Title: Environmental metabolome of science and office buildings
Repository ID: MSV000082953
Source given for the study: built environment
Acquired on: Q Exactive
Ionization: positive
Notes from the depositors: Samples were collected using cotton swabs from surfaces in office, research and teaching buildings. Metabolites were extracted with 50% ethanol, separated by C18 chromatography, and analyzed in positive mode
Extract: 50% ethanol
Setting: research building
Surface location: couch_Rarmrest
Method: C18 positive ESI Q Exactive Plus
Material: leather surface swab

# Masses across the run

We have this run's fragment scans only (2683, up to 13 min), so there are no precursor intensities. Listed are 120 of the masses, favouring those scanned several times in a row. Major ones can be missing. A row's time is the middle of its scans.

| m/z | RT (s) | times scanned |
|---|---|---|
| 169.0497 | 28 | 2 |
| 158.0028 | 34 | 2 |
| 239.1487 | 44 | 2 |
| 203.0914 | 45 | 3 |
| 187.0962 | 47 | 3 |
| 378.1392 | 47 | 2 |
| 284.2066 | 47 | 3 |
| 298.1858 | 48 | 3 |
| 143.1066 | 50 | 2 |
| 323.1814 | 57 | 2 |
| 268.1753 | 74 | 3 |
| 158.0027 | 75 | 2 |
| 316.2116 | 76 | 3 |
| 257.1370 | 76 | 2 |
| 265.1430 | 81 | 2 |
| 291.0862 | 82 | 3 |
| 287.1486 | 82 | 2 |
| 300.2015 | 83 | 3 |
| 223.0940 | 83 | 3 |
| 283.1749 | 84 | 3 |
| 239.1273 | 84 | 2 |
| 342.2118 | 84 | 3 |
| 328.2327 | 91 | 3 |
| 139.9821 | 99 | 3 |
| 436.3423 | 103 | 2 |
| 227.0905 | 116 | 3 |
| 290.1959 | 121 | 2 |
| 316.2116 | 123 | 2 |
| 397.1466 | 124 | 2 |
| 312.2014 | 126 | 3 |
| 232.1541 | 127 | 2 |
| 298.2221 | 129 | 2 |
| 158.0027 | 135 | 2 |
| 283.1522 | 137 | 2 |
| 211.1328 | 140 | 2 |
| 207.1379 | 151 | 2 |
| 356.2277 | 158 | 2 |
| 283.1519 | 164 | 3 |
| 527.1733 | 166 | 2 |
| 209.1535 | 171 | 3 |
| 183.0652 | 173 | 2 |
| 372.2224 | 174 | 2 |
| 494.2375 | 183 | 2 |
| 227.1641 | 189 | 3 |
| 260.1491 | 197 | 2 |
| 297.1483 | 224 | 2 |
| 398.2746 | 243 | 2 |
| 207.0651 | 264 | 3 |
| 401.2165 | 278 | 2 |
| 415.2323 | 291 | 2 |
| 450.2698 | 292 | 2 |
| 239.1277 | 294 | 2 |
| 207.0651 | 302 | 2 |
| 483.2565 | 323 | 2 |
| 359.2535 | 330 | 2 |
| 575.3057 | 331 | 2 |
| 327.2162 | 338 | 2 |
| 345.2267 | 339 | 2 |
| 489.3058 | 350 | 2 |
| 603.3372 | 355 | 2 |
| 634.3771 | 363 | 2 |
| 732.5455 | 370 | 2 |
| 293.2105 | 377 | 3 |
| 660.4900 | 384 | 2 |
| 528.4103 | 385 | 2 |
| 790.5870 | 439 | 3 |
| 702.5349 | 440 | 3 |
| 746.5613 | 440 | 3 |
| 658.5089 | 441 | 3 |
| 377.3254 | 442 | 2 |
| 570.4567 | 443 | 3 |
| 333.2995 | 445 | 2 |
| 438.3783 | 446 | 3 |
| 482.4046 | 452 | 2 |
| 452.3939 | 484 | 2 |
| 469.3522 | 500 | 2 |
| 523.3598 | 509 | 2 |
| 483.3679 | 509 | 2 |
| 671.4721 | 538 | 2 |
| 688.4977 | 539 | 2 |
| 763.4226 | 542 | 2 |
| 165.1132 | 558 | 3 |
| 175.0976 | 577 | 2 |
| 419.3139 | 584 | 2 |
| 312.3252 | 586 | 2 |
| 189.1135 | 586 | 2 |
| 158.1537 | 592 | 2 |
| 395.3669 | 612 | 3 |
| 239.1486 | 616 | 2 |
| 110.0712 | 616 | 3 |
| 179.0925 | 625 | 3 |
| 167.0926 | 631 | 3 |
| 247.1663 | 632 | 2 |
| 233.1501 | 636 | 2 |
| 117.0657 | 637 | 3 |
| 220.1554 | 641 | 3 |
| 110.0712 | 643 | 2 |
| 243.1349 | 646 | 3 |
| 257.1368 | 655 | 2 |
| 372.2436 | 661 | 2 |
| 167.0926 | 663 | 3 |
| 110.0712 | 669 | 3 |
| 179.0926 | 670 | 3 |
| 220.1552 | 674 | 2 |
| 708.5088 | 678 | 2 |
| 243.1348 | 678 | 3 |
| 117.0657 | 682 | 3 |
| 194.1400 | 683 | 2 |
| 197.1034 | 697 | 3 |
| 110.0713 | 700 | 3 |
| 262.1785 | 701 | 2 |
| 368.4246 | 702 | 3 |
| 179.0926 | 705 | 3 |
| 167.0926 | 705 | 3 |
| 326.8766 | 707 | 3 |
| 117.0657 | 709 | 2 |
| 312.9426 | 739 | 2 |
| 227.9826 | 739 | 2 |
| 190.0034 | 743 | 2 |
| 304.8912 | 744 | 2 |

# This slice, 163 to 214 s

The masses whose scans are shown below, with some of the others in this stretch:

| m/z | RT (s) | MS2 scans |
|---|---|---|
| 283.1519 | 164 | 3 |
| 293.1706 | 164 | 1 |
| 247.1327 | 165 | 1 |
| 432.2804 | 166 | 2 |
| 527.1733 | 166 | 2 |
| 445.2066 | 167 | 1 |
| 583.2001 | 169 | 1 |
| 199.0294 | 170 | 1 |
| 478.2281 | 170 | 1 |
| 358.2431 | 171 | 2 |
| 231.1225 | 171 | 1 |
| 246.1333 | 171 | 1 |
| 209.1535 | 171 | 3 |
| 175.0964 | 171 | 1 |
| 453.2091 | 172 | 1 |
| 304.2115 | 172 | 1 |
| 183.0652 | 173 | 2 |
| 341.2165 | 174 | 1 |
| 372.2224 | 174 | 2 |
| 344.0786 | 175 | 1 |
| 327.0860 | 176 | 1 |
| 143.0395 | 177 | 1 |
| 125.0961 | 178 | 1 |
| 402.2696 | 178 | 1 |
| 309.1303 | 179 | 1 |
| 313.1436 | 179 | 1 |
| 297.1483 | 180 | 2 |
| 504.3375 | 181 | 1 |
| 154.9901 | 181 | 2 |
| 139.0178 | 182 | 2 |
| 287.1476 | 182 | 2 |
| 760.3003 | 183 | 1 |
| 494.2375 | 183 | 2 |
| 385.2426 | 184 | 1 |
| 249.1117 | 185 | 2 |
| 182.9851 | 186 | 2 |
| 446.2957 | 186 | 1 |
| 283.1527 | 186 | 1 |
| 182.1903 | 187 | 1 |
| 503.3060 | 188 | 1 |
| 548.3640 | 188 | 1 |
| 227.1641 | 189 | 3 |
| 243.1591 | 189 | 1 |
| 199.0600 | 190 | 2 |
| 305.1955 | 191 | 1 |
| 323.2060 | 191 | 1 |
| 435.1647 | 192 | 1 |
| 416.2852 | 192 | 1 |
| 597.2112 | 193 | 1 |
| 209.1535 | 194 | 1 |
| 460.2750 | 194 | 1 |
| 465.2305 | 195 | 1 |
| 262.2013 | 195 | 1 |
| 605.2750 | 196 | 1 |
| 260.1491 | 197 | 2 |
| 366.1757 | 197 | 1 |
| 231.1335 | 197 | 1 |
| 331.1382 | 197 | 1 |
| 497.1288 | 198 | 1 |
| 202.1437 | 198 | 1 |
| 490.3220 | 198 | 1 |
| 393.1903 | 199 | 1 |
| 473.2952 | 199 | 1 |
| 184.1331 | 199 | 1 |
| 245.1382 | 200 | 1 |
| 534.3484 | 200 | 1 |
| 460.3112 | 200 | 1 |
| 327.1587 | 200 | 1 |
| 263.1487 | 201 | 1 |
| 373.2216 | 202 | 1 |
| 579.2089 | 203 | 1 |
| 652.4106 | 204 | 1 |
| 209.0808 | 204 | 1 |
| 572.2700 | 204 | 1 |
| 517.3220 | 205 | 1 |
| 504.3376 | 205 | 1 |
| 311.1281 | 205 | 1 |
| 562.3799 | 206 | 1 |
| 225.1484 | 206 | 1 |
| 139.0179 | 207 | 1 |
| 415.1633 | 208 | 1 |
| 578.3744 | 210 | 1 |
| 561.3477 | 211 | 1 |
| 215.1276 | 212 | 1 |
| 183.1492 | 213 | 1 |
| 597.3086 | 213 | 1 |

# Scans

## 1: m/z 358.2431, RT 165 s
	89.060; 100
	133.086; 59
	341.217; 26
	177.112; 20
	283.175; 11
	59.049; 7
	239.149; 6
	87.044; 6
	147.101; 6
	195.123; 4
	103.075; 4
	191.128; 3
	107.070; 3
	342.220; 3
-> C15H36NO8+; most likely C15H32O8 as [M+NH4]+. No structure assigned.
Annotated peaks:
59.049: C3H7O+
87.044: C4H7O2+
89.060: C4H9O2+
133.086: C6H13O3+
147.101: C7H15O3+
177.112: C8H17O4+
239.149: C10H23O6+
283.175: C12H27O7+ loss of C3H9NO
341.217: C15H33O8+ loss of NH3

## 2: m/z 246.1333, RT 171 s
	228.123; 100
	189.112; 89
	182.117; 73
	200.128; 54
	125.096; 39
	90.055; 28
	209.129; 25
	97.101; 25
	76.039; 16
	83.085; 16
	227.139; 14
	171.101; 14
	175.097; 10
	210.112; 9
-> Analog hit: Suberyl glycine | O=C(O)CCCCCCC(O)=NCC(=O)O | [M+H]+ | delta +14.0157 | +CH2. Ion C11H20NO5+, neutral C11H19NO5. Most simply one more CH2 (methylated form or homolog), position undetermined. The formula is firmer than the structure.
Annotated peaks:
76.039: C2H6NO2+
83.085: C6H11+
90.055: C3H8NO2+
97.101: C7H13+
125.096: C8H13O+
171.101: C9H15O3+ loss of C2H5NO2
175.097: C8H15O4+ loss of C3H5NO
182.117: C10H16NO2+ loss of CH2O2 + H2O
189.112: C9H17O4+ loss of C2H3NO
200.128: C10H18NO3+ loss of CH2O2
210.112: C11H16NO3+ loss of 2 H2O
228.123: C11H18NO4+ loss of H2O

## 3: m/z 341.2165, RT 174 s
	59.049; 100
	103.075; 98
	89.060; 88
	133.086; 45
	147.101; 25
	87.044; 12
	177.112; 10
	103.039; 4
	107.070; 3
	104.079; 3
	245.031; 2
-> Comes out with scan 1, and together they fit one molecule, C15H32O8, as [M+NH4]+ there and [M+H]+ here. Tentatively COCCOCCOCCOCCOCCOCCOCCO (C15H32O8, [M+H]+).
Possible structures for C15H32O8 [M+H]+ (probability):
COCCOCCOCCOCCOCCOCCOCCO, p=64%
other, p=36%
Annotated peaks:
59.049: C3H7O+
87.044: C4H7O2+
89.060: C4H9O2+
103.039: C4H7O3+
103.075: C5H11O2+
133.086: C6H13O3+
147.101: C7H15O3+
177.112: C8H17O4+

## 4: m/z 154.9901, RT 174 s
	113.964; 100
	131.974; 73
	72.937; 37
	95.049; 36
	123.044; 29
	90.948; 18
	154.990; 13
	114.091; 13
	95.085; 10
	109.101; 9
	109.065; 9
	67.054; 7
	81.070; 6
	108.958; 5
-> Probably not a sample metabolite as such: iron adduct ion, FeC4H7N2O+.

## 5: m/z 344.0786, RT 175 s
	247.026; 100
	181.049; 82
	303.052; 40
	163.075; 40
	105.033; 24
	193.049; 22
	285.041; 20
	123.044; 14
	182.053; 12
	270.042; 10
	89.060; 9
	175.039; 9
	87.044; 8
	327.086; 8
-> Fragments with one fitting formula: 123.044 C7H7O2+, 89.060 C4H9O2+, 87.044 C4H7O2+.

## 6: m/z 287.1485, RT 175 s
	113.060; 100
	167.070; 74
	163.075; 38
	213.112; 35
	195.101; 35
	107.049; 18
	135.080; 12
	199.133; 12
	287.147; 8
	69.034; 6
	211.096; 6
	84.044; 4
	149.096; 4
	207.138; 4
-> Tentative composition C14H23O6+.
Possible structures for C14H22O6 [M+H]+ (probability):
C=C(C)C(=O)OCCOCCOCCOC(=O)C(=C)C, p=11%
other, p=89%
Annotated peaks:
69.034: C4H5O+
107.049: C7H7O+
113.060: C6H9O2+
135.080: C9H11O+
149.096: C10H13O+
167.070: C9H11O3+
195.101: C11H15O3+ loss of C3H8O3
199.133: C11H19O3+ loss of C3H4O3
207.138: C13H19O2+ loss of CH4O4
211.096: C11H15O4+ loss of C3H8O2
213.112: C11H17O4+ loss of C3H6O2
287.147: precursor

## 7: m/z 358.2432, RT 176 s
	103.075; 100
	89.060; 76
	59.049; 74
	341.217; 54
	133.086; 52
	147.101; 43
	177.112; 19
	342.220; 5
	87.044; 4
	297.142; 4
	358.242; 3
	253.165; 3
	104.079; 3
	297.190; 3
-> Comes out with scan 3, and the two masses fit one molecule, C15H32O8, as [M+H]+ there and [M+NH4]+ here. Likely COCCOCCOCCOCCOCCOCCOCCO (C15H32O8, [M+NH4]+). Likely class: Organooxygen compounds.
Possible structures for C15H32O8 [M+NH4]+ (probability):
COCCOCCOCCOCCOCCOCCOCCO, p=75%
other, p=25%
Annotated peaks:
59.049: C3H7O+
87.044: C4H7O2+
89.060: C4H9O2+
103.075: C5H11O2+ (piece *CCOCCOC)
133.086: C6H13O3+
147.101: C7H15O3+ (piece *CCOCCOCCOC)
177.112: C8H17O4+
341.217: C15H33O8+ loss of NH3
358.242: precursor

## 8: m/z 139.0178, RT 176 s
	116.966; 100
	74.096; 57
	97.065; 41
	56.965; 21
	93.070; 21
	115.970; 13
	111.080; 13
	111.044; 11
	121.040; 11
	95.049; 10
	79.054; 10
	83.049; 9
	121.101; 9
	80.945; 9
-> Unknown.

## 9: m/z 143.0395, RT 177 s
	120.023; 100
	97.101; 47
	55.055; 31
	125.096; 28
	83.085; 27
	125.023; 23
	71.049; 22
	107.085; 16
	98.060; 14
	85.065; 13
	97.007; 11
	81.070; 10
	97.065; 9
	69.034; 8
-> Fragments with one fitting formula: 98.060 C5H8NO+, 97.065 C6H9O+, 81.070 C6H9+, 71.049 C4H7O+, 69.034 C4H5O+.

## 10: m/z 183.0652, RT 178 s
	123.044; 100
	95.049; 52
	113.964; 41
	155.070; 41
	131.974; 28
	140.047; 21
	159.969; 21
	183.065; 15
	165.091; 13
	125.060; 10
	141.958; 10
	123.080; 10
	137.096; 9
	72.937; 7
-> [M+H]+ of C9H10O4; a weak lead is Syringaldehyde, COc1cc(C=O)cc(OC)c1O or something close to it. Likely class: Phenols.
Possible structures for C9H10O4 [M+H]+ (probability):
Syringaldehyde, COc1cc(C=O)cc(OC)c1O, p=19%
other, p=81%
Annotated peaks:
95.049: C6H7O+ loss of C3H4O3
123.044: C7H7O2+ loss of C2H4O2
125.060: C7H9O2+ loss of C2H2O2
140.047: C7H8O3+•
155.070: C8H11O3+ loss of CO
183.065: precursor

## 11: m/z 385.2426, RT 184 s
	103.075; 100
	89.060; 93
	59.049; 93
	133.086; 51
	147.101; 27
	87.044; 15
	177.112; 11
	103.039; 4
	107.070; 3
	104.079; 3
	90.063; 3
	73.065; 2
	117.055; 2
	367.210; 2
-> C17H37O9+; most likely C17H36O9 as [M+H]+. No structure assigned. Likely class: Organooxygen compounds.
Possible structures for C17H36O9 [M+H]+ (probability):
COCCOCCOCCOCCOCCOCCOCCOCCO, p=49%
other, p=51%
Annotated peaks:
59.049: C3H7O+
87.044: C4H7O2+
89.060: C4H9O2+
103.039: C4H7O3+
103.075: C5H11O2+
133.086: C6H13O3+
147.101: C7H15O3+
177.112: C8H17O4+

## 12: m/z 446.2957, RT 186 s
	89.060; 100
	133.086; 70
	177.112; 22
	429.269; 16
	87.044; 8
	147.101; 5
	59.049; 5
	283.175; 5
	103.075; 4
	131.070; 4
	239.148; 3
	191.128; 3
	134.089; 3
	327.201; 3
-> C19H44NO10+; most likely C19H40O10 as [M+NH4]+. No structure assigned. Likely class: Organooxygen compounds.
Possible structures for C19H40O10 [M+NH4]+ (probability):
CC(O)COCCOCCOCCOCCOCCOCCOCCOCCO, p=27%
CC(CO)OCCOCCOCCOCCOCCOCCOCCOCCO (in silico), p=9%
nonaethylene glycol monomethyl ether, COCCOCCOCCOCCOCCOCCOCCOCCOCCO, p=7%
OCCCOCCOCCOCCOCCOCCOCCOCCOCCO (in silico), p=4%
other, p=53%
Annotated peaks:
59.049: C3H7O+
87.044: C4H7O2+
89.060: C4H9O2+
133.086: C6H13O3+
147.101: C7H15O3+
177.112: C8H17O4+
283.175: C12H27O7+
429.269: C19H41O10+ loss of NH3

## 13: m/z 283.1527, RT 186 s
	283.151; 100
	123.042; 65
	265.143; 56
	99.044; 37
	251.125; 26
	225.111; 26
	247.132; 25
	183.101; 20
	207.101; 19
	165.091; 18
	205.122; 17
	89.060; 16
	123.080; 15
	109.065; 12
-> Precursor loses H2O to 265.143, 2 H2O to 247.132. Fragments with one fitting formula: 123.080 C8H11O+, 109.065 C7H9O+, 99.044 C5H7O2+, 89.060 C4H9O2+. Possible markers: 89.060 (polyethylene glycol unit).

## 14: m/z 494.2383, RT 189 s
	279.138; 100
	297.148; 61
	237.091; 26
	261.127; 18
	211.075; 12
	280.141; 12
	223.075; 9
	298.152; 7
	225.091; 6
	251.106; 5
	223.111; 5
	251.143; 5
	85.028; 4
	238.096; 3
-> Ion formula C25H36NO9+; adduct and structure open.
Annotated peaks:
85.028: C4H5O2+
211.075: C14H11O2+
223.075: C15H11O2+
223.111: C16H15O+
225.091: C15H13O2+
237.091: C16H13O2+
251.106: C17H15O2+
251.143: C18H19O+
261.127: C19H17O+
297.148: C19H21O3+

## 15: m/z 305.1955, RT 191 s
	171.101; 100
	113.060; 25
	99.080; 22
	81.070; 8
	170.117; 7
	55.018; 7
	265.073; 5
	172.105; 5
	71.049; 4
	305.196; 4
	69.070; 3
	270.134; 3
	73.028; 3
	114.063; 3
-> C15H29O6+; most likely C15H28O6 as [M+H]+. No structure assigned.
Annotated peaks:
55.018: C3H3O+
71.049: C4H7O+
81.070: C6H9+
99.080: C6H11O+
113.060: C6H9O2+
171.101: C9H15O3+
305.196: precursor

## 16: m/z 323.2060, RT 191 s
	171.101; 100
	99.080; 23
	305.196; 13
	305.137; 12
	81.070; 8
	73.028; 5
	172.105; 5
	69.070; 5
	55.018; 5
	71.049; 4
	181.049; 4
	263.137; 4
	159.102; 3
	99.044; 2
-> C15H31O7+; most likely C15H30O7 as [M+H]+. No structure assigned.
Possible structures for C15H30O7 [M+H]+ (probability):
CCC(CO)(CO)COCOCC(CC)(CO)COC(C)=O (in silico), p=5%
CC1OCC(OCCCO)C(OCCCO)C1OCCCO, p=5%
bis[2-(hydroxymethyl)-2-(methoxymethyl)butyl] carbonate, CCC(CO)(COC)COC(=O)OCC(CC)(CO)COC, p=3%
other, p=87%
Annotated peaks:
55.018: C3H3O+
69.070: C5H9+
71.049: C4H7O+
73.028: C3H5O2+
81.070: C6H9+
99.080: C6H11O+
171.101: C9H15O3+
305.196: C15H29O6+ loss of H2O

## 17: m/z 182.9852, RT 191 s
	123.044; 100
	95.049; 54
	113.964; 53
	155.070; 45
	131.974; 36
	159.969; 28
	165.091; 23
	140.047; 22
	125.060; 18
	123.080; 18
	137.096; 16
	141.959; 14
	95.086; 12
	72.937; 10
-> Probably not a sample metabolite as such: iron adduct ion, FeC5H7N2O2+. A better scan would help confirm this.

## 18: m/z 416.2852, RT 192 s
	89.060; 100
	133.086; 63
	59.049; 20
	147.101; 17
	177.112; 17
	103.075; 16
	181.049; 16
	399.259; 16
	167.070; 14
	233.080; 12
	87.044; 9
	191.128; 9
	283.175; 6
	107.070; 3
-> C18H42NO9+; most likely C18H38O9 as [M+NH4]+. No structure assigned. Likely class: Organooxygen compounds.
Possible structures for C18H38O9 [M+NH4]+ (probability):
CC(O)COC(C)COCCOCCOCCOCCOCCOCCO (in silico), p=13%
COCCOCCOCCOCCOCCOCCOCCOCCCO, p=5%
COCCOCCOCCOCCOCCOCCOCCOCCOC, p=5%
CC(CO)OCC(C)OCCOCCOCCOCCOCCOCCO (in silico), p=3%
other, p=74%
Annotated peaks:
59.049: C3H7O+
87.044: C4H7O2+
89.060: C4H9O2+
103.075: C5H11O2+
133.086: C6H13O3+
147.101: C7H15O3+
167.070: C9H11O3+
177.112: C8H17O4+
181.049: C9H9O4+
191.128: C9H19O4+
283.175: C12H27O7+
399.259: C18H39O9+ loss of NH3

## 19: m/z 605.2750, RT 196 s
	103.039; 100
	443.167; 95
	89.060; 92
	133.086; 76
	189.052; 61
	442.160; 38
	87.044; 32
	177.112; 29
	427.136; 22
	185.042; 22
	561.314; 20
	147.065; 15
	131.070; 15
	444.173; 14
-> Fragments with one fitting formula: 133.086 C6H13O3+, 131.070 C6H11O3+, 103.039 C4H7O3+, 89.060 C4H9O2+, 87.044 C4H7O2+. Possible markers: 133.086 (polyethylene glycol unit), 89.060 (polyethylene glycol unit).

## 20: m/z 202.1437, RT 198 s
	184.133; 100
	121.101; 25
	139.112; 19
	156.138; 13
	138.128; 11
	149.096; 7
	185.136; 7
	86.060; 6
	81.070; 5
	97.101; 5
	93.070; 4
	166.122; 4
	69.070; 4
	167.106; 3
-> Tentatively 10-amino-10-oxodecanoic acid, NC(=O)CCCCCCCCC(=O)O (C10H19NO3, [M+H]+).
Possible structures for C10H19NO3 [M+H]+ (probability):
10-amino-10-oxodecanoic acid, NC(=O)CCCCCCCCC(=O)O, p=62%
8-amino-3,6-dimethyl-8-oxooctanoic acid, CC(CCC(C)CC(=O)O)CC(N)=O, p=8%
other, p=30%
Annotated peaks:
81.070: C6H9+
86.060: C4H8NO+
97.101: C7H13+
121.101: C9H13+
138.128: C9H16N+ loss of CH2O2 + H2O
139.112: C9H15O+ loss of CH5NO2
149.096: C10H13O+ loss of 2 H2O + NH3
156.138: C9H18NO+ loss of CH2O2
184.133: C10H18NO2+ loss of H2O

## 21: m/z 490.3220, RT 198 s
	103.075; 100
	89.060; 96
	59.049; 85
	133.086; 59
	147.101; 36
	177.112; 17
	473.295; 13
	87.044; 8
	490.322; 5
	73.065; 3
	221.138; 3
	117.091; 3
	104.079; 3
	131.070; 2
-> Likely COCCOCCOCCOCCOCCOCCOCCOCCOCCOCCO (C21H44O11, [M+NH4]+). Likely class: Organooxygen compounds.
Possible structures for C21H44O11 [M+NH4]+ (probability):
COCCOCCOCCOCCOCCOCCOCCOCCOCCOCCO, p=73%
other, p=27%
Annotated peaks:
59.049: C3H7O+
87.044: C4H7O2+
89.060: C4H9O2+
103.075: C5H11O2+ (piece *CCOCCOC)
133.086: C6H13O3+
147.101: C7H15O3+ (piece *CCOCCOCCOC)
177.112: C8H17O4+
473.295: C21H45O11+ loss of NH3
490.322: precursor

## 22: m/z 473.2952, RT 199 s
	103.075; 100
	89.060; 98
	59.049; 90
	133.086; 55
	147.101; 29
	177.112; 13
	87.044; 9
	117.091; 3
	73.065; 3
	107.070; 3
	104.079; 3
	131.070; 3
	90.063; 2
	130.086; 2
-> Elutes with scan 21, and the two masses fit one molecule, C21H44O11, as [M+NH4]+ there and [M+H]+ here. The ion is then C21H45O11+.
Annotated peaks:
59.049: C3H7O+
87.044: C4H7O2+
89.060: C4H9O2+
103.075: C5H11O2+
133.086: C6H13O3+
147.101: C7H15O3+
177.112: C8H17O4+

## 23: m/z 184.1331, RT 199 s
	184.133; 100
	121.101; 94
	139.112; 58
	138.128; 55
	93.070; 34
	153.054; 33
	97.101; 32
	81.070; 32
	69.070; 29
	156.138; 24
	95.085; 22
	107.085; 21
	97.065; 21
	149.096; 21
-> Elutes with scan 20, and the two masses fit one molecule, C10H19NO3, as [M+H]+ there and [M+H-H2O]+ here. The ion is then C10H18NO2+.
Annotated peaks:
69.070: C5H9+
81.070: C6H9+
93.070: C7H9+ loss of C3H9NO2
95.085: C7H11+ loss of C3H7NO2
97.065: C6H9O+ loss of C4H9NO
97.101: C7H13+ loss of C3H5NO2
107.085: C8H11+ loss of C2H7NO2
121.101: C9H13+ loss of CH5NO2
138.128: C9H16N+ loss of CH2O2
139.112: C9H15O+ loss of CH3NO
149.096: C10H13O+ loss of H2O + NH3
156.138: C9H18NO+ loss of CO
184.133: precursor

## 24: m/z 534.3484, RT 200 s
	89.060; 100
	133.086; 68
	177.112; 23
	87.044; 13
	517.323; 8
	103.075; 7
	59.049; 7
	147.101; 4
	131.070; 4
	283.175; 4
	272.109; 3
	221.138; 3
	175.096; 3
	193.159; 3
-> C23H52NO12+; most likely C23H48O12 as [M+NH4]+. No structure assigned. Likely class: Organooxygen compounds.
Annotated peaks:
59.049: C3H7O+
87.044: C4H7O2+
89.060: C4H9O2+
103.075: C5H11O2+
131.070: C6H11O3+
133.086: C6H13O3+
147.101: C7H15O3+
177.112: C8H17O4+
517.323: C23H49O12+ loss of NH3

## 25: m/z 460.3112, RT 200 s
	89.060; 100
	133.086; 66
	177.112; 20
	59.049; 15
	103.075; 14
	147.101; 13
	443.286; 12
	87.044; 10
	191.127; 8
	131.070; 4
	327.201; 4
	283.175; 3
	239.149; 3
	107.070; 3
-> C20H46NO10+; most likely C20H42O10 as [M+NH4]+. No structure assigned. Likely class: Organooxygen compounds.
Possible structures for C20H42O10 [M+NH4]+ (probability):
CC(O)COC(C)COCCOCCOCCOCCOCCOCCOCCO (in silico), p=9%
CC(CO)OCC(C)OCCOCCOCCOCCOCCOCCOCCO (in silico), p=6%
other, p=85%
Annotated peaks:
59.049: C3H7O+
87.044: C4H7O2+
89.060: C4H9O2+
103.075: C5H11O2+
133.086: C6H13O3+
147.101: C7H15O3+
177.112: C8H17O4+
191.127: C9H19O4+
443.286: C20H43O10+ loss of NH3

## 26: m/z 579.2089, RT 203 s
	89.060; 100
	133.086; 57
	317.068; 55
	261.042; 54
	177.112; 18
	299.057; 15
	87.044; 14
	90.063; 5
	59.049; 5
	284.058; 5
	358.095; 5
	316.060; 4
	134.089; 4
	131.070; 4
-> Tentative composition C28H35O13+. Another ion of the same compound would help confirm this.
Annotated peaks:
59.049: C3H7O+
87.044: C4H7O2+
89.060: C4H9O2+
131.070: C6H11O3+
133.086: C6H13O3+
177.112: C8H17O4+

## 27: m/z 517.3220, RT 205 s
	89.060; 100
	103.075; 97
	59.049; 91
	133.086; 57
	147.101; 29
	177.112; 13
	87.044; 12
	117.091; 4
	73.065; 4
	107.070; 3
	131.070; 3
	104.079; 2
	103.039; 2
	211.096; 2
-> Elutes with scan 24, and together they fit one molecule, C23H48O12, as [M+NH4]+ there and [M+H]+ here. Tentatively COCCOCCOCCOCCOCCOCCOCCOCCOCCOCCOCCO (C23H48O12, [M+H]+). Likely class: Organooxygen compounds.
Possible structures for C23H48O12 [M+H]+ (probability):
COCCOCCOCCOCCOCCOCCOCCOCCOCCOCCOCCO, p=64%
other, p=36%
Annotated peaks:
59.049: C3H7O+
87.044: C4H7O2+
89.060: C4H9O2+
103.075: C5H11O2+
133.086: C6H13O3+
147.101: C7H15O3+
177.112: C8H17O4+

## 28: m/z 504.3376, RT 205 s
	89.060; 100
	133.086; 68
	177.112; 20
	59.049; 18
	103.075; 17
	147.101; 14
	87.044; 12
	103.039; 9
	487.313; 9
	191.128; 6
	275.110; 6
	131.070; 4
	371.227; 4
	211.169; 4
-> C22H50NO11+; most likely C22H46O11 as [M+NH4]+. No structure assigned. Likely class: Organooxygen compounds.
Possible structures for C22H46O11 [M+NH4]+ (probability):
CC(O)COC(C)COCCOCCOCCOCCOCCOCCOCCOCCO (in silico), p=8%
COCCOCCOCCOCCOCCOCCOCCOCCOCCOCCOC, p=8%
COCCOCCOCCOCCOCCOCCOCCOCCOCCOCCCO, p=3%
other, p=81%
Annotated peaks:
59.049: C3H7O+
87.044: C4H7O2+
89.060: C4H9O2+
103.039: C4H7O3+
103.075: C5H11O2+
131.070: C6H11O3+
133.086: C6H13O3+
147.101: C7H15O3+
177.112: C8H17O4+
191.128: C9H19O4+
371.227: C16H35O9+

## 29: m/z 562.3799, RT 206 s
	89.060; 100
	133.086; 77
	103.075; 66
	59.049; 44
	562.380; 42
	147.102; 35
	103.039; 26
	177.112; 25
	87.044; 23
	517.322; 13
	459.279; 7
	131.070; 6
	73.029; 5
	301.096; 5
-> C25H56NO12+; most likely C25H52O12 as [M+NH4]+. No structure assigned. Likely class: Organooxygen compounds.
Possible structures for C25H52O12 [M+NH4]+ (probability):
CC(C)OCCOCCOCCOCCOCCOCCOCCOCCOCCOCCOCCO, p=6%
CCOCCOCCOCCOCCOCCOCCOCCOCCOCCOCCOCCOC, p=5%
CC(COCCOCCOCCOCCOCCO)OCC(C)OCC(C)OCCOCCOCCO (in silico), p=4%
other, p=85%
Annotated peaks:
59.049: C3H7O+
73.029: C3H5O2+
87.044: C4H7O2+
89.060: C4H9O2+
103.039: C4H7O3+
103.075: C5H11O2+
131.070: C6H11O3+
133.086: C6H13O3+
147.102: C7H15O3+
177.112: C8H17O4+
459.279: C20H43O11+
517.322: C23H49O12+ loss of C2H7N
562.380: precursor

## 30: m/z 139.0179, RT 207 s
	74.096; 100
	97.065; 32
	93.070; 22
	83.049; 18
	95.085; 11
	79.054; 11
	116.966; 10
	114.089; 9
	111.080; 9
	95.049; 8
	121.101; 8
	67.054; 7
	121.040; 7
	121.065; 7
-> Unassigned.

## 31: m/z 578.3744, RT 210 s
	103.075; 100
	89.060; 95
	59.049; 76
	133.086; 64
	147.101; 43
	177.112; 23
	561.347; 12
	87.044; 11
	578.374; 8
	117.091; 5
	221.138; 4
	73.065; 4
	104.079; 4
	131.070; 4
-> Likely COCCOCCOCCOCCOCCOCCOCCOCCOCCOCCOCCOCCO (C25H52O13, [M+NH4]+). Likely class: Organooxygen compounds.
Possible structures for C25H52O13 [M+NH4]+ (probability):
COCCOCCOCCOCCOCCOCCOCCOCCOCCOCCOCCOCCO, p=73%
other, p=27%
Annotated peaks:
59.049: C3H7O+
87.044: C4H7O2+
89.060: C4H9O2+
103.075: C5H11O2+ (piece *CCOCCOC)
117.091: C6H13O2+
133.086: C6H13O3+
147.101: C7H15O3+ (piece *CCOCCOCCOC)
177.112: C8H17O4+
221.138: C10H21O5+
561.347: C25H53O13+ loss of NH3
578.374: precursor

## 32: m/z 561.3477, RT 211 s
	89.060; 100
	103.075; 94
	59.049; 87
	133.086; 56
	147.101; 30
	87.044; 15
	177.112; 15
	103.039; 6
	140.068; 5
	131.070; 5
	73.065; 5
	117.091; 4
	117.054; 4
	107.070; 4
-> Elutes with scan 31, and the two masses fit one molecule, C25H52O13, as [M+NH4]+ there and [M+H]+ here. Tentatively COCCOCCOCCOCCOCCOCCOCCOCCOCCOCCOCCOCCO (C25H52O13, [M+H]+).
Possible structures for C25H52O13 [M+H]+ (probability):
COCCOCCOCCOCCOCCOCCOCCOCCOCCOCCOCCOCCO, p=63%
other, p=37%
Annotated peaks:
59.049: C3H7O+
73.065: C4H9O+
87.044: C4H7O2+
89.060: C4H9O2+
103.039: C4H7O3+
103.075: C5H11O2+
117.091: C6H13O2+
131.070: C6H11O3+
133.086: C6H13O3+
147.101: C7H15O3+
177.112: C8H17O4+

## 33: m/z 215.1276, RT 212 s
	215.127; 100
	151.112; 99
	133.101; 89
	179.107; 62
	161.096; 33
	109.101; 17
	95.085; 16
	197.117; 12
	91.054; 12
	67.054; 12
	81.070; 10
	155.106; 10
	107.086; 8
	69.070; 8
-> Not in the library, but it fragments like Dodecanedioic acid (O=C(O)CCCCCCCCCCC(=O)O) offset by -16.0313 = -CH4. So [M+H]+ of C11H18O4. The scaffold is a hypothesis.
Annotated peaks:
67.054: C5H7+
69.070: C5H9+
81.070: C6H9+
91.054: C7H7+
95.085: C7H11+
107.086: C8H11+
109.101: C8H13+
133.101: C10H13+
151.112: C10H15O+ loss of CH2O2 + H2O
161.096: C11H13O+ loss of 3 H2O
179.107: C11H15O2+ loss of 2 H2O
197.117: C11H17O3+ loss of H2O
215.127: precursor

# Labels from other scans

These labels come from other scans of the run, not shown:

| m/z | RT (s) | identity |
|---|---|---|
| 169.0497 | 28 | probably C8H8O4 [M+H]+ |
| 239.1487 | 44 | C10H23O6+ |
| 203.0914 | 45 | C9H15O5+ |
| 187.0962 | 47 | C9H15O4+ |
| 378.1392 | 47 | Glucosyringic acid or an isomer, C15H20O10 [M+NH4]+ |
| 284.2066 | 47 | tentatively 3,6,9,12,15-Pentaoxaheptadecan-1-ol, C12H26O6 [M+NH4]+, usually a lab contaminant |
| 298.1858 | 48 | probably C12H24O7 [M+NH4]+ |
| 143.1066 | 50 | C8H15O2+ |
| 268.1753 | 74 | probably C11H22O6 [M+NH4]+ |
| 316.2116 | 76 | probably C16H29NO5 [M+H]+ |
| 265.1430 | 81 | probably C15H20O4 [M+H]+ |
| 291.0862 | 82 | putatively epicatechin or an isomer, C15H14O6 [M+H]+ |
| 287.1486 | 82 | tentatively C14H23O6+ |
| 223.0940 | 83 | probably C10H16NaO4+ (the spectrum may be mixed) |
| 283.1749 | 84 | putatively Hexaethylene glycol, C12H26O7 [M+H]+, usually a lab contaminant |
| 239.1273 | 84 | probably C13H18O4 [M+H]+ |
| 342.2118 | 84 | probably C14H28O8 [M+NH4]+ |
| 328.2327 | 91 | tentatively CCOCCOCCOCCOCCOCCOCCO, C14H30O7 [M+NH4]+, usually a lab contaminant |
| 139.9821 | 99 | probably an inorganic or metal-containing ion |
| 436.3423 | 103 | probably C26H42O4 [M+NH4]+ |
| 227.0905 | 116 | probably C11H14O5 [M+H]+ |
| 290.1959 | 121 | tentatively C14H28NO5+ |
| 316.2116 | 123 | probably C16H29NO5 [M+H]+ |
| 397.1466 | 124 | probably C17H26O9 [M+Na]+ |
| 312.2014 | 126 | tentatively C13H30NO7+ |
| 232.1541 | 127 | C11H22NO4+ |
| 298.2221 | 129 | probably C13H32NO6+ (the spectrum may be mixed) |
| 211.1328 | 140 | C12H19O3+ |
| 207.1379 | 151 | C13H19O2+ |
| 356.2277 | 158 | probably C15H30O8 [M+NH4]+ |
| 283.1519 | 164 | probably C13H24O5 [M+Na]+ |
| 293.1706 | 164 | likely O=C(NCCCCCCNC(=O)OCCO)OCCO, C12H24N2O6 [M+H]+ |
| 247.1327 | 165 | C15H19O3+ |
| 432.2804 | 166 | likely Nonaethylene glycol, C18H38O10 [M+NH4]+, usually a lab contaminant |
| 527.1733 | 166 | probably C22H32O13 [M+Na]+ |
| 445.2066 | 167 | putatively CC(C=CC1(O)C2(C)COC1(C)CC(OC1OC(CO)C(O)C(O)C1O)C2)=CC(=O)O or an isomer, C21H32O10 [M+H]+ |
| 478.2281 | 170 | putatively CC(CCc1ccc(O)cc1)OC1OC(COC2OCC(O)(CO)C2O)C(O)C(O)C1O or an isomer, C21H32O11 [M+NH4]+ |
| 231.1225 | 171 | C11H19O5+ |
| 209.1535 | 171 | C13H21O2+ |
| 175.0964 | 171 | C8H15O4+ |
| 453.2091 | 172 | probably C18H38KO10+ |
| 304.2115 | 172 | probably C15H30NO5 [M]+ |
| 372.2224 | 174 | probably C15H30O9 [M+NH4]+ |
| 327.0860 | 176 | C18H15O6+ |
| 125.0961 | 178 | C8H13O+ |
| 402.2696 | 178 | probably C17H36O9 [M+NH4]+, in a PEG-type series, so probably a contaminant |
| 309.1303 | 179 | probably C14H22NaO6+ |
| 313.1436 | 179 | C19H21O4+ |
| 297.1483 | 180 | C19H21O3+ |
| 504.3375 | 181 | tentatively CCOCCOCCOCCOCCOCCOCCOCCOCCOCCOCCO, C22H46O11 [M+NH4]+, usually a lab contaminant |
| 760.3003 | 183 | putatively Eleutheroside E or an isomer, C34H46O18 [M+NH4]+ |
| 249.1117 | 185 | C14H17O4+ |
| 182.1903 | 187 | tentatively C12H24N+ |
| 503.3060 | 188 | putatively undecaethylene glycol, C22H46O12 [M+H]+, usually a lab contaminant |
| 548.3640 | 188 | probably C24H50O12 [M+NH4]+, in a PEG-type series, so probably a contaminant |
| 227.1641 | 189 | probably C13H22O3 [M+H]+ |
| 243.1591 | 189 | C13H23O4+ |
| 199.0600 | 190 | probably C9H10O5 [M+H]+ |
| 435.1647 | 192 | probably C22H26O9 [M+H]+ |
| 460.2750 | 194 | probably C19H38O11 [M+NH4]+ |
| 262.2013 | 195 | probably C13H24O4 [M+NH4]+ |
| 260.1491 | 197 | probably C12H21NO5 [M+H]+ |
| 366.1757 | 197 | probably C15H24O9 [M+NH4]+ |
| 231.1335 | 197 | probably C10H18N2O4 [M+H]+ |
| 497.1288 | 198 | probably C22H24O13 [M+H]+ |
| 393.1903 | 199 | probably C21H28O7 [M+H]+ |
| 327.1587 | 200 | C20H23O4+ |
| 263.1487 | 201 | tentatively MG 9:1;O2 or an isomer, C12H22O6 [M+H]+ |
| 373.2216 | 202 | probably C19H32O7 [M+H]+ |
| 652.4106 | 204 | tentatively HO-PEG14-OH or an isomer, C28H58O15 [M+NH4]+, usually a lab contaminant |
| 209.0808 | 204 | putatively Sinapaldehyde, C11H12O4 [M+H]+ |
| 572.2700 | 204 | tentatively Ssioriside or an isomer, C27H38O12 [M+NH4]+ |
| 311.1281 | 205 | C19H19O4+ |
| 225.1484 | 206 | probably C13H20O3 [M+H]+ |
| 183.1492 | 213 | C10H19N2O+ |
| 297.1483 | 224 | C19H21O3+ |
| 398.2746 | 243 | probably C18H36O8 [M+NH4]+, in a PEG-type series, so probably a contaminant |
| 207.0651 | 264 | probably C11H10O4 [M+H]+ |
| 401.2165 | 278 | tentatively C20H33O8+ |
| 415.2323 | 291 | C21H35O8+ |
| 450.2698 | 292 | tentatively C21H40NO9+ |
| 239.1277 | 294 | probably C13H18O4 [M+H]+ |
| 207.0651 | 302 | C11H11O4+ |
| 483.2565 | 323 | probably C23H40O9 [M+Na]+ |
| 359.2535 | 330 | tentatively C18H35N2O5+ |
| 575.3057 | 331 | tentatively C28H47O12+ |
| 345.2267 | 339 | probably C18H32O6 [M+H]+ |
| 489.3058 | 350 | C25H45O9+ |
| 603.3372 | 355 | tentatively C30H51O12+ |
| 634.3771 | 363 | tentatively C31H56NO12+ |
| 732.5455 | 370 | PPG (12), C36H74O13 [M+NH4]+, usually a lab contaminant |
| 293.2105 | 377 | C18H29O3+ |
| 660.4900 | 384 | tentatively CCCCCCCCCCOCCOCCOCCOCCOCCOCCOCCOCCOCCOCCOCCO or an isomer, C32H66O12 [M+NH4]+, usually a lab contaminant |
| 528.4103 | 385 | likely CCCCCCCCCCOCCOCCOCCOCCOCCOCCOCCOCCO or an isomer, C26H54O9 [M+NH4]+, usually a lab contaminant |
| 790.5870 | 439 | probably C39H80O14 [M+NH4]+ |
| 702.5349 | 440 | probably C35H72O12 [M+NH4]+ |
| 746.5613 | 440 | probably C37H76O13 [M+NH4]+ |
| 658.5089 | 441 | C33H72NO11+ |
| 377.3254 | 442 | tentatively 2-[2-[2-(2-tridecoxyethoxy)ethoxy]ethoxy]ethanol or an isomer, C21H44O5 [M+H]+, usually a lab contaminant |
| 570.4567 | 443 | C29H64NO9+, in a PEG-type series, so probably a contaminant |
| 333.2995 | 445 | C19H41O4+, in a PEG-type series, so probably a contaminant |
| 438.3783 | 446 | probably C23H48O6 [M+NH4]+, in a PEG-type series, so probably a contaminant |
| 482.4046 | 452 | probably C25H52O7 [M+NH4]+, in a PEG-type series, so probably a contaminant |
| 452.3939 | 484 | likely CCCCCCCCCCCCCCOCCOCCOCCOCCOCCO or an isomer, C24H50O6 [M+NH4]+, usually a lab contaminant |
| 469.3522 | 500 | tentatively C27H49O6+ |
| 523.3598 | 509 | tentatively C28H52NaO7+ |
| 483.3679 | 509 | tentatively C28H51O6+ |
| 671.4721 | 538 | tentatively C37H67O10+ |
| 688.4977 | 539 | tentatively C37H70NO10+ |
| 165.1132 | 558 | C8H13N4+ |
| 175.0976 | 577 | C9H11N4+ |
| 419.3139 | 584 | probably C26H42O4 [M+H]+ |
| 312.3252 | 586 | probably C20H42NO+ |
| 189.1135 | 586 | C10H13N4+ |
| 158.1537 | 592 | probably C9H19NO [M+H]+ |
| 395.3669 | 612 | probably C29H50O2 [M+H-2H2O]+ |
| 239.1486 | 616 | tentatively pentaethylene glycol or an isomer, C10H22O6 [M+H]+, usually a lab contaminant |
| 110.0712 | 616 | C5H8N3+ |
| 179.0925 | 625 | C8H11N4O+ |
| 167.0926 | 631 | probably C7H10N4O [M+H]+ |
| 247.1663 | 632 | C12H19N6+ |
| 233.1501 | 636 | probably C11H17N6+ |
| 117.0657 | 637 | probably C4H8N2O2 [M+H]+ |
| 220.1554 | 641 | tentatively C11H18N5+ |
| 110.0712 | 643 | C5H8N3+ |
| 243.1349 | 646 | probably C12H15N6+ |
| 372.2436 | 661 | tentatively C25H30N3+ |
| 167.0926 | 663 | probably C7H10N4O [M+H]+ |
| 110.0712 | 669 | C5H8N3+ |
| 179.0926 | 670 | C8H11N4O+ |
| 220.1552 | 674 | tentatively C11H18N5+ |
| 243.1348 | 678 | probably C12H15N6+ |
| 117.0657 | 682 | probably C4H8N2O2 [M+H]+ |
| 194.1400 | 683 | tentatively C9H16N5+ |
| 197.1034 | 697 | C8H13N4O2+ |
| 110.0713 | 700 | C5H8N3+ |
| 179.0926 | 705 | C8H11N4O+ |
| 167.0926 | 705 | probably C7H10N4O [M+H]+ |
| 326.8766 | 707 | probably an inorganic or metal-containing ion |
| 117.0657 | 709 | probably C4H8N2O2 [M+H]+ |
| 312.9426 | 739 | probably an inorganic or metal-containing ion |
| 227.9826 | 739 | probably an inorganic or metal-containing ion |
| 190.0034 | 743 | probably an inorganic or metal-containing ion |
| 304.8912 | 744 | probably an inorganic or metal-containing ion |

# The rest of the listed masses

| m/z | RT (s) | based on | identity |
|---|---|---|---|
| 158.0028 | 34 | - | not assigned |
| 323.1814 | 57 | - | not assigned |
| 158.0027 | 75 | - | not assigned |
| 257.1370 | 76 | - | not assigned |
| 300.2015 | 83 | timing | probably [M+NH4]+ of the molecule that gives 283.1749 (putatively Hexaethylene glycol), usually a lab contaminant |
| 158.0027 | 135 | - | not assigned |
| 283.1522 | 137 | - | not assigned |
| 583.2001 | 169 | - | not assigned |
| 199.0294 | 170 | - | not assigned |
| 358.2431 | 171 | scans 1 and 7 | likely COCCOCCOCCOCCOCCOCCOCCO, C15H32O8 [M+NH4]+, usually a lab contaminant |
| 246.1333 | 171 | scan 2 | probably C11H19NO5 [M+H]+ |
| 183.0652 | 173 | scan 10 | tentatively Syringaldehyde or an isomer, C9H10O4 [M+H]+ |
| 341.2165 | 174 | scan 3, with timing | probably [M+H]+ of the molecule that gives 358.2431 (likely COCCOCCOCCOCCOCCOCCOCCO), usually a lab contaminant |
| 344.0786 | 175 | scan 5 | not assigned |
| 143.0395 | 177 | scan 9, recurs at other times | not assigned (perhaps background, or a peak's tail) |
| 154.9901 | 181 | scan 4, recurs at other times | probably an iron adduct ion (perhaps background, or a peak's tail) |
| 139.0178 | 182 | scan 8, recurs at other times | not assigned (perhaps background, or a peak's tail) |
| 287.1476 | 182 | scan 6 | tentatively C14H23O6+ |
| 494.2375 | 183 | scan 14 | C25H36NO9+ |
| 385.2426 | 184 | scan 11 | probably C17H36O9 [M+H]+, in a PEG-type series, so probably a contaminant |
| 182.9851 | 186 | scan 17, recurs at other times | probably an iron adduct ion (perhaps background, or a peak's tail) |
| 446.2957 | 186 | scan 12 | probably C19H40O10 [M+NH4]+, in a PEG-type series, so probably a contaminant |
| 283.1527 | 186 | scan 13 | not assigned |
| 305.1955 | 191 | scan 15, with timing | probably [M+H-H2O]+ of the molecule that gives 323.2060 (C15H30O7) |
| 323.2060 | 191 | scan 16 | probably C15H30O7 [M+H]+ |
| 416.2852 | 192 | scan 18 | probably C18H38O9 [M+NH4]+, in a PEG-type series, so probably a contaminant |
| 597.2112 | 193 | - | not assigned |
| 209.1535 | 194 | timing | probably [M+H-H2O]+ of the molecule that gives 227.1641 (C13H22O3) |
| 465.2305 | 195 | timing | probably [M+Na]+ of the molecule that gives 460.2750 (C19H38O11) |
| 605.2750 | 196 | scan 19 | not assigned |
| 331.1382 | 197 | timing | probably [M+H-H2O]+ of the molecule that gives 366.1757 (C15H24O9) |
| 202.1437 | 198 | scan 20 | tentatively 10-amino-10-oxodecanoic acid, C10H19NO3 [M+H]+ |
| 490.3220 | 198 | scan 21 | likely COCCOCCOCCOCCOCCOCCOCCOCCOCCOCCO, C21H44O11 [M+NH4]+, usually a lab contaminant |
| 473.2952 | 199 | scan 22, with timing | probably [M+H]+ of the molecule that gives 490.3220 (likely COCCOCCOCCOCCOCCOCCOCCOCCOCCOCCO), usually a lab contaminant |
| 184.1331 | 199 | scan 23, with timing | probably [M+H-H2O]+ of the molecule that gives 202.1437 (tentatively 10-amino-10-oxodecanoic acid) |
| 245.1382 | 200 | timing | probably [M+H-H2O]+ of the molecule that gives 263.1487 (tentatively MG 9:1;O2 or an isomer) |
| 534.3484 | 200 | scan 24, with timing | probably [M+NH4]+ of the molecule that gives 517.3220 (tentatively COCCOCCOCCOCCOCCOCCOCCOCCOCCOCCOCCO), usually a lab contaminant |
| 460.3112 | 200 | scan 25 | probably C20H42O10 [M+NH4]+, in a PEG-type series, so probably a contaminant |
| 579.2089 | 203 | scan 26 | tentatively C28H35O13+ |
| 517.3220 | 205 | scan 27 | tentatively COCCOCCOCCOCCOCCOCCOCCOCCOCCOCCOCCO, C23H48O12 [M+H]+, usually a lab contaminant |
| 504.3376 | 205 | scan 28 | probably C22H46O11 [M+NH4]+, in a PEG-type series, so probably a contaminant |
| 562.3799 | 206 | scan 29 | probably C25H52O12 [M+NH4]+, in a PEG-type series, so probably a contaminant |
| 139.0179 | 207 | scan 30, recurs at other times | not assigned (perhaps background, or a peak's tail) |
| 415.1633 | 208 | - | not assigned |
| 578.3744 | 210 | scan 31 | likely COCCOCCOCCOCCOCCOCCOCCOCCOCCOCCOCCOCCO, C25H52O13 [M+NH4]+, usually a lab contaminant |
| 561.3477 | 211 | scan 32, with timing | probably [M+H]+ of the molecule that gives 578.3744 (likely COCCOCCOCCOCCOCCOCCOCCOCCOCCOCCOCCOCCO), usually a lab contaminant |
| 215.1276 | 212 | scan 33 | probably C11H18O4 [M+H]+ |
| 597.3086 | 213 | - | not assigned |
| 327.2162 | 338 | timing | probably [M+H-H2O]+ of the molecule that gives 345.2267 (C18H32O6) |
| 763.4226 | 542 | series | likely a PEG-type polymer or detergent, in a series with steps of C2H4O |
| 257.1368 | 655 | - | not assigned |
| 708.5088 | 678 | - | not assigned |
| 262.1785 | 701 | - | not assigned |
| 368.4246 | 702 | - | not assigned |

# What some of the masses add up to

- At 84 s, 2 masses probably come from one molecule, putatively Hexaethylene glycol (C12H26O7), usually a lab contaminant: 283.1749 [M+H]+ and 300.2015 [M+NH4]+.
- At 171 s, 2 masses probably come from one molecule, likely COCCOCCOCCOCCOCCOCCOCCO (C15H32O8), usually a lab contaminant: 358.2431 [M+NH4]+ and 341.2165 [M+H]+.
- At 189 s, 2 masses probably come from one molecule, C13H22O3: 227.1641 [M+H]+ and 209.1535 [M+H-H2O]+.
- At 191 s, 2 masses probably come from one molecule, C15H30O7: 323.2060 [M+H]+ and 305.1955 [M+H-H2O]+.
- At 194 s, 2 masses probably come from one molecule, C19H38O11: 460.2750 [M+NH4]+ and 465.2305 [M+Na]+.
- At 197 s, 2 masses probably come from one molecule, C15H24O9: 366.1757 [M+NH4]+ and 331.1382 [M+H-H2O]+.
- At 198 s, 2 masses probably come from one molecule, tentatively 10-amino-10-oxodecanoic acid (C10H19NO3): 202.1437 [M+H]+ and 184.1331 [M+H-H2O]+.
- At 198 s, 2 masses probably come from one molecule, likely COCCOCCOCCOCCOCCOCCOCCOCCOCCOCCO (C21H44O11), usually a lab contaminant: 490.3220 [M+NH4]+ and 473.2952 [M+H]+.
- At 201 s, 2 masses probably come from one molecule, tentatively MG 9:1;O2 or an isomer (C12H22O6): 263.1487 [M+H]+ and 245.1382 [M+H-H2O]+.
- At 205 s, 2 masses probably come from one molecule, tentatively COCCOCCOCCOCCOCCOCCOCCOCCOCCOCCOCCO (C23H48O12), usually a lab contaminant: 517.3220 [M+H]+ and 534.3484 [M+NH4]+.
- At 210 s, 2 masses probably come from one molecule, likely COCCOCCOCCOCCOCCOCCOCCOCCOCCOCCOCCOCCO (C25H52O13), usually a lab contaminant: 578.3744 [M+NH4]+ and 561.3477 [M+H]+.
- At 339 s, 2 masses probably come from one molecule, C18H32O6: 345.2267 [M+H]+ and 327.2162 [M+H-H2O]+.